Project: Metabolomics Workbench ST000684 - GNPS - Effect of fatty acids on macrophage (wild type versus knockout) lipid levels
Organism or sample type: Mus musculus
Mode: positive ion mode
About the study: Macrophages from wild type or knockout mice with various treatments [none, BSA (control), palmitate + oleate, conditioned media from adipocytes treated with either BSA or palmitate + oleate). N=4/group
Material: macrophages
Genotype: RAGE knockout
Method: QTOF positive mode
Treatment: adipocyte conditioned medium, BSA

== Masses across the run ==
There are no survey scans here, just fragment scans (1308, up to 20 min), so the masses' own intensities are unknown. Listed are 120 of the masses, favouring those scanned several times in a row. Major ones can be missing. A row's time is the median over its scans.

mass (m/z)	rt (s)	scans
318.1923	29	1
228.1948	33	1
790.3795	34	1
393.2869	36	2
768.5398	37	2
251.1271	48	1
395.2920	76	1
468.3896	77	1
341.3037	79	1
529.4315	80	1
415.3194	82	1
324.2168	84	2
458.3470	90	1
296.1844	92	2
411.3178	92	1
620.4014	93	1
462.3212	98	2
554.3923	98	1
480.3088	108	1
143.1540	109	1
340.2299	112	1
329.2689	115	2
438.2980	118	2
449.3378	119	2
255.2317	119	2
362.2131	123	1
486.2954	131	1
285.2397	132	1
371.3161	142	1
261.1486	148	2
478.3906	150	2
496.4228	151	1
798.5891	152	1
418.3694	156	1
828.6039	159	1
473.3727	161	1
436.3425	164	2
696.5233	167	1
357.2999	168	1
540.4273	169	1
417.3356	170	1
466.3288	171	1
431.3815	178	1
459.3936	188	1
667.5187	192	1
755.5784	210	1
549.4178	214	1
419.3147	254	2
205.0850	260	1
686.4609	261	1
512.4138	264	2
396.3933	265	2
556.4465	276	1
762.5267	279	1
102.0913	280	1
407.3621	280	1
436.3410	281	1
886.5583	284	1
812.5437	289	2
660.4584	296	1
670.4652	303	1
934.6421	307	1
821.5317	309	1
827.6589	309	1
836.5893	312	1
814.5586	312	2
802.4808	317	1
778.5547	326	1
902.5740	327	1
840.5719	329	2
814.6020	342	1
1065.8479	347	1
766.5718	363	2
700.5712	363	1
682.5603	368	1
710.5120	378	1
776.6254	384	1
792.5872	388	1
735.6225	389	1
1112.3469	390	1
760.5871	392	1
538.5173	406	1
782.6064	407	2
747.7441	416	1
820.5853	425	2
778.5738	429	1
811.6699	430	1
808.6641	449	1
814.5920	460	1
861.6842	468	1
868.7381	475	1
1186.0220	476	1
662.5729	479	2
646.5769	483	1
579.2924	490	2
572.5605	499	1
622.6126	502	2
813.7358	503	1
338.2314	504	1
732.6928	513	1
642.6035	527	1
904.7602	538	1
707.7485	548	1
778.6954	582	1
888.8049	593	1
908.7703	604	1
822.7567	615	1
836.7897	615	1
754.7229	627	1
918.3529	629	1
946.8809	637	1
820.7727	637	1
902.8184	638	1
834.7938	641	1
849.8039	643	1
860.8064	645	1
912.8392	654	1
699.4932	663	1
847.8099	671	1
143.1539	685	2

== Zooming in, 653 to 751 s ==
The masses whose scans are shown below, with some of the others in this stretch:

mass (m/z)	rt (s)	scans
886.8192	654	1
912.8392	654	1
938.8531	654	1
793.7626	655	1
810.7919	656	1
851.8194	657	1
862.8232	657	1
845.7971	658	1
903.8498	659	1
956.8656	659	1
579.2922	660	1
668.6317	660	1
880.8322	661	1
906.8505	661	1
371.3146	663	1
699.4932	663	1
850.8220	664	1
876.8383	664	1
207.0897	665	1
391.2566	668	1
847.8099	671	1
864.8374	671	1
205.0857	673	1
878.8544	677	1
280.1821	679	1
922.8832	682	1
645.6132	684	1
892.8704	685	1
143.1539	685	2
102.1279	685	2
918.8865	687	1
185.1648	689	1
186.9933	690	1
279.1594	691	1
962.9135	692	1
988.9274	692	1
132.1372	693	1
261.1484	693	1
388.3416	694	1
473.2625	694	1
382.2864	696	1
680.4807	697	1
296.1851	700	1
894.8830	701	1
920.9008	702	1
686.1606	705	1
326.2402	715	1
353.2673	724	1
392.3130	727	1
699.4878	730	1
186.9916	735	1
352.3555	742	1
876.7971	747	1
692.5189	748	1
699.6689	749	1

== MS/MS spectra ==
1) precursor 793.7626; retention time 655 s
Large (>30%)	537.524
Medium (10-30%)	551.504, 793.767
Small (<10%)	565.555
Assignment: Composition C51H101O5+; not identified further. A better scan would help confirm this.
Assigned peaks:
537.524: C35H69O3+
551.504: C35H67O4+
565.555: C37H73O3+
793.767: C51H101O5+ (precursor)

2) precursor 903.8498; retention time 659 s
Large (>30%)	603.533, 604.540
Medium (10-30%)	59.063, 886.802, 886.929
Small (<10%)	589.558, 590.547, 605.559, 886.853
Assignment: Composition C57H111N2O5+; not identified further. This ion alone may not settle the call.
Assigned peaks:
589.558: C39H73O3+
590.547: C38H72NO3+
603.533: C39H71O4+
604.540: C39H72O4+•
605.559: C38H73N2O3+

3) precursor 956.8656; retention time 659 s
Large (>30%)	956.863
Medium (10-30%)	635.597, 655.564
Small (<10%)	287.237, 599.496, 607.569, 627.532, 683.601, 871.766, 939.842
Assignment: Composition C61H114NO6+; not identified further. Class: Glycerolipids.
Assigned peaks:
287.237: C20H31O+
627.532: C41H71O4+
635.597: C41H79O4+
655.564: C43H75O4+
939.842: C61H111O6+ (NH3 lost)
956.863: C61H114NO6+ (precursor)

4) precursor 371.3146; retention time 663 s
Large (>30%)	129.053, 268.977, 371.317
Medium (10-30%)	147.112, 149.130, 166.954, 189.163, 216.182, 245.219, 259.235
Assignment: By mass alone: 147.112 C6H15N2O2+.

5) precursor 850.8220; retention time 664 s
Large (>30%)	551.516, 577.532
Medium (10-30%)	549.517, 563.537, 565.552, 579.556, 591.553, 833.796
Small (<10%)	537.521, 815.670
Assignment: Composition C54H108NO5+; not identified further. Some main peaks are unassigned, so the spectrum may be mixed.

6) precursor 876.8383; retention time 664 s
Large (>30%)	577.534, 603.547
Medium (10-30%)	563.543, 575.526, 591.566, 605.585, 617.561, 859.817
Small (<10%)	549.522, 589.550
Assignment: Tentative composition C56H110NO5+. A better scan would help confirm this.

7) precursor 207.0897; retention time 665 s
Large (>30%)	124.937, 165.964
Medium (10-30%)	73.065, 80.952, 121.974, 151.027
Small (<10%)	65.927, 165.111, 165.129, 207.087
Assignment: Reads as calcium adduct ion (CaC8H18NONa+).

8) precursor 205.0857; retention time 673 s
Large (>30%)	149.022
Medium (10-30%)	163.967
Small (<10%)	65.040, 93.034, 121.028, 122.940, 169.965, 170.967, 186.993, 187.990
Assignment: Likely Monobutyl phthalate, CCCCOC(=O)c1ccccc1C(=O)O or a close isomer (C12H14O4, [M+H-H2O]+). Class: Benzene and substituted derivatives.
Assigned peaks:
121.028: C7H5O2+ (C5H8O lost)
149.022: C8H5O3+ (C4H8 lost)
Structure candidates for C12H14O4 [M+H-H2O]+, most likely first:
Monobutyl phthalate, CCCCOC(=O)c1ccccc1C(=O)O, p=48%
other, p=52%

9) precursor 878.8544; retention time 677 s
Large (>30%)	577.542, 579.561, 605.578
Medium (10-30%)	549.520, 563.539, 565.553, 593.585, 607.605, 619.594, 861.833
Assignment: Tentative composition C56H112NO5+.
Assigned peaks:
549.520: C36H69O3+
563.539: C37H71O3+
565.553: C37H73O3+
593.585: C39H77O3+
607.605: C40H79O3+

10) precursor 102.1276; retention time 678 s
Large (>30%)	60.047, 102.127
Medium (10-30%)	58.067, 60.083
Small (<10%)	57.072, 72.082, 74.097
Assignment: Tentative composition C6H16N+.

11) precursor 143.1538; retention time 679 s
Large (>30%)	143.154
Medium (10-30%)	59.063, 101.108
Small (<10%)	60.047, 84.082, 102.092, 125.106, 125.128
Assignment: C8H19N2+; most likely C8H18N2 as [M+H]+. No structure assigned.
Assigned peaks:
84.082: C5H10N+ (C3H9N lost)
101.108: C5H13N2+ (C3H6 lost)
143.154: C8H19N2+ (precursor)
Structure candidates for C8H18N2 [M+H]+, most likely first:
N,N'-di(propan-2-yl)ethene-1,2-diamine, CC(C)NC=CNC(C)C, p=6%
N,N'-di(propan-2-yl)ethanimidamide, CC(=NC(C)C)NC(C)C, p=6%
other, p=88%

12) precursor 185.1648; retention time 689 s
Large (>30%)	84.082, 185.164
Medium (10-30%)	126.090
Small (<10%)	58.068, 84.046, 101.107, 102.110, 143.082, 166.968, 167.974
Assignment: Tentative composition C10H21N2O+. This spectrum alone may not be enough to confirm it.
Assigned peaks:
84.082: C5H10N+
101.107: C5H13N2+ (C5H8O lost)
185.164: C10H21N2O+ (precursor)

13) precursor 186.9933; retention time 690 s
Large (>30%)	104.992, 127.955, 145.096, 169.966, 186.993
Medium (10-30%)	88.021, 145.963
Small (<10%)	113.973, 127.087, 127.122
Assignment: Losses from the precursor: NH3 to 169.966.

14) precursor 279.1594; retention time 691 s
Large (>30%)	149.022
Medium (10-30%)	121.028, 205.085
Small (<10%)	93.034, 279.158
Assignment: C16H23O4+; most likely C16H22O4 as [M+H]+. No structure assigned.
Assigned peaks:
121.028: C7H5O2+
149.022: C8H5O3+
205.085: C12H13O3+ (C4H10O lost)
279.158: C16H23O4+ (precursor)
Structure candidates for C16H22O4 [M+H]+, most likely first:
Octyl hydrogen phthalate, CCCCCCCCOC(=O)c1ccccc1C(=O)O, p=46%
Dibutyl phthalate, CCCCOC(=O)c1ccccc1C(=O)OCCCC, p=10%
Diisobutyl phthalate, CC(C)COC(=O)c1ccccc1C(=O)OCC(C)C, p=4%
other, p=40%

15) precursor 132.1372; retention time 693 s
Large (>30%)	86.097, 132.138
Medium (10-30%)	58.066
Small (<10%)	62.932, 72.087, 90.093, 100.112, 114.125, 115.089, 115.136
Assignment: C7H18NO+; most likely C7H17NO as [M+H]+. No structure assigned. Class: Organonitrogen compounds.
Assigned peaks:
86.097: C5H12N+ (C2H6O lost)
100.112: C6H14N+ (CH4O lost)
132.138: C7H18NO+ (precursor)

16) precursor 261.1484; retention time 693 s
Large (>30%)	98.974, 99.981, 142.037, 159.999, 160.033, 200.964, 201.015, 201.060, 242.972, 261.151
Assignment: Composition C16H21O3+; not identified further. This ion alone may not settle the call.

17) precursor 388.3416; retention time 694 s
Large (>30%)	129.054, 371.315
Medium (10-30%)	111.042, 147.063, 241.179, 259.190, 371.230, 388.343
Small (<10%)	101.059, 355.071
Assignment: Candidate ion formulas, none certain: C22H46NO4+ 0.86. If right, neutral C22H42O4, [M+NH4]+. If C22H46NO4+: fragment formulas: 371.315 C22H43O4+, 259.190 C14H27O4+, 129.054 C6H9O3+, 101.059 C5H9O2+. Losses from the precursor: NH3 to 371.315.

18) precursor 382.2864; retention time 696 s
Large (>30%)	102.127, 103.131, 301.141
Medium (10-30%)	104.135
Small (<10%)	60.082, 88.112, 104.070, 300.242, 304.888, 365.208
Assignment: By mass alone: 102.127 C6H16N+, 88.112 C5H14N+.

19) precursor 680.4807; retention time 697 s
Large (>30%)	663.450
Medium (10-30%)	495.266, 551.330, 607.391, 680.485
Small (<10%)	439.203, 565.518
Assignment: Likely Tris(2,4-di-tert-butylphenyl)phosphate, CC(C)(C)c1ccc(OP(=O)(Oc2ccc(C(C)(C)C)cc2C(C)(C)C)Oc2ccc(C(C)(C)C)cc2C(C)(C)C)c(C(C)(C)C)c1 or a close isomer (C42H63O4P, [M+NH4]+). Class: Organic phosphoric acids and derivatives.
Assigned peaks:
495.266: C30H40O4P+
551.330: C34H48O4P+
607.391: C38H56O4P+ (C4H11N lost)
663.450: C42H64O4P+ (NH3 lost)
680.485: C42H67NO4P+ (precursor)
Structure candidates for C42H63O4P [M+NH4]+, most likely first:
Tris(2,4-di-tert-butylphenyl)phosphate, CC(C)(C)c1ccc(OP(=O)(Oc2ccc(C(C)(C)C)cc2C(C)(C)C)Oc2ccc(C(C)(C)C)cc2C(C)(C)C)c(C(C)(C)C)c1, p=36%
tris(3,5-ditert-butylphenyl) phosphate, CC(C)(C)c1cc(OP(=O)(Oc2cc(C(C)(C)C)cc(C(C)(C)C)c2)Oc2cc(C(C)(C)C)cc(C(C)(C)C)c2)cc(C(C)(C)C)c1, p=4%
other, p=60%

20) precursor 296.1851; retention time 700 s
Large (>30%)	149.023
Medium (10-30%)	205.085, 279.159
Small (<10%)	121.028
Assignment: Likely Dibutyl phthalate, CCCCOC(=O)c1ccccc1C(=O)OCCCC or a close isomer (C16H22O4, [M+NH4]+). Class: Benzene and substituted derivatives.
Assigned peaks:
149.023: C8H5O3+
279.159: C16H23O4+ (NH3 lost)
Structure candidates for C16H22O4 [M+NH4]+, most likely first:
Dibutyl phthalate, CCCCOC(=O)c1ccccc1C(=O)OCCCC, p=45%
Diisobutyl phthalate, CC(C)COC(=O)c1ccccc1C(=O)OCC(C)C, p=3%
other, p=52%

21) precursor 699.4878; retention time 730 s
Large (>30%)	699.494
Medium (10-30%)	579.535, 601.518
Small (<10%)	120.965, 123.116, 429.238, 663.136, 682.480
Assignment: C37H73NaO8P+; most likely C37H73O8P as [M+Na]+. No structure assigned. Class: Glycerophospholipids.
Assigned peaks:
579.535: C35H72NaO4+
601.518: C37H70NaO4+ (H3PO4 lost)
699.494: C37H73NaO8P+ (precursor)

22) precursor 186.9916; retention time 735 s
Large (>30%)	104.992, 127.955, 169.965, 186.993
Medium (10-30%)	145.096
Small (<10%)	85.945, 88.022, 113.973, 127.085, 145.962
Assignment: Losses from the precursor: NH3 to 169.965.

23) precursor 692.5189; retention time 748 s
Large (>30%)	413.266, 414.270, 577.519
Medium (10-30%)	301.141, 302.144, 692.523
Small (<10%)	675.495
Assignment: Tentative composition C37H75NO8P+.
Assigned peaks:
413.266: C19H42O7P+
675.495: C37H72O8P+ (NH3 lost)
692.523: C37H75NO8P+ (precursor)

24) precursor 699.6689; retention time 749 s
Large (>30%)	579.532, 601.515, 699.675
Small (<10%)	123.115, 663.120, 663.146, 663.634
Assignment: Reads as inorganic or metal-containing ion.

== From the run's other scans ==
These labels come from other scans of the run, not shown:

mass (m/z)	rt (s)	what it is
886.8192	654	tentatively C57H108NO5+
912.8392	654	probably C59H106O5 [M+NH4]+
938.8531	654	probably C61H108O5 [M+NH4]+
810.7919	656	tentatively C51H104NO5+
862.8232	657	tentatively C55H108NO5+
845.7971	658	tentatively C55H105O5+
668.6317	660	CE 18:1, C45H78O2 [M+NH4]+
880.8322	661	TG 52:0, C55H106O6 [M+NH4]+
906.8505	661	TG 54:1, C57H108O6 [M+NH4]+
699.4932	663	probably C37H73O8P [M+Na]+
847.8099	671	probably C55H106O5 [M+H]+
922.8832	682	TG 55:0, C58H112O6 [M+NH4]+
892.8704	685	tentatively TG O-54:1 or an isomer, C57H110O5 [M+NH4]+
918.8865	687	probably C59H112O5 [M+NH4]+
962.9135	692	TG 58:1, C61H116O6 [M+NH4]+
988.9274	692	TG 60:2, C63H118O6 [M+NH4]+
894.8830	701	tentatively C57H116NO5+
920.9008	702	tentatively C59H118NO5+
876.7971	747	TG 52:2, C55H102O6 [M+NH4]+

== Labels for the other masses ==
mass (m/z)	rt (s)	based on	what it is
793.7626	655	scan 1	probably C51H101O5+
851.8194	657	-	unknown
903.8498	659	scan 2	probably C57H111N2O5+
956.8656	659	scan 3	C61H114NO6+
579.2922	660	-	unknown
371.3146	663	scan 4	unknown
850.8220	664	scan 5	probably C54H108NO5+ (the spectrum may be mixed)
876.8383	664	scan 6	tentatively C56H110NO5+
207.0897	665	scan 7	probably a calcium adduct ion
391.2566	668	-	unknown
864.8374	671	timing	probably [M+NH4]+ of the molecule that gives 847.8099 (C55H106O5)
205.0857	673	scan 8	likely Monobutyl phthalate or an isomer, C12H14O4 [M+H-H2O]+, usually a lab contaminant
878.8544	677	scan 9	tentatively C56H112NO5+
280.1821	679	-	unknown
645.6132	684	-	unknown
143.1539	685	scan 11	probably C8H18N2 [M+H]+
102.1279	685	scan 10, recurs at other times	tentatively C6H16N+ (perhaps background, or a peak's tail)
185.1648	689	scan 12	tentatively C10H21N2O+
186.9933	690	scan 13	unknown
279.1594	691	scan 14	probably C16H22O4 [M+H]+
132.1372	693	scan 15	probably C7H17NO [M+H]+
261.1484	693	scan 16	probably C16H21O3+
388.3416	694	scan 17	unknown
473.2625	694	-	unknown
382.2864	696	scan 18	unknown
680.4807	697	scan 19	likely Tris(2,4-di-tert-butylphenyl)phosphate or an isomer, C42H63O4P [M+NH4]+, usually a lab contaminant
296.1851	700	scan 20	likely Dibutyl phthalate or an isomer, C16H22O4 [M+NH4]+, usually a lab contaminant
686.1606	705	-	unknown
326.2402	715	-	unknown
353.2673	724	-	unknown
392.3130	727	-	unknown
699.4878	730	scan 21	probably C37H73O8P [M+Na]+
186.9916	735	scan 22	unknown
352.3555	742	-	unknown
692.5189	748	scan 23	tentatively C37H75NO8P+
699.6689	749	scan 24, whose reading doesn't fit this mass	unknown

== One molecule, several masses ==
- At 671 s, 2 masses probably come from one molecule, C55H106O5: 847.8099 [M+H]+ and 864.8374 [M+NH4]+.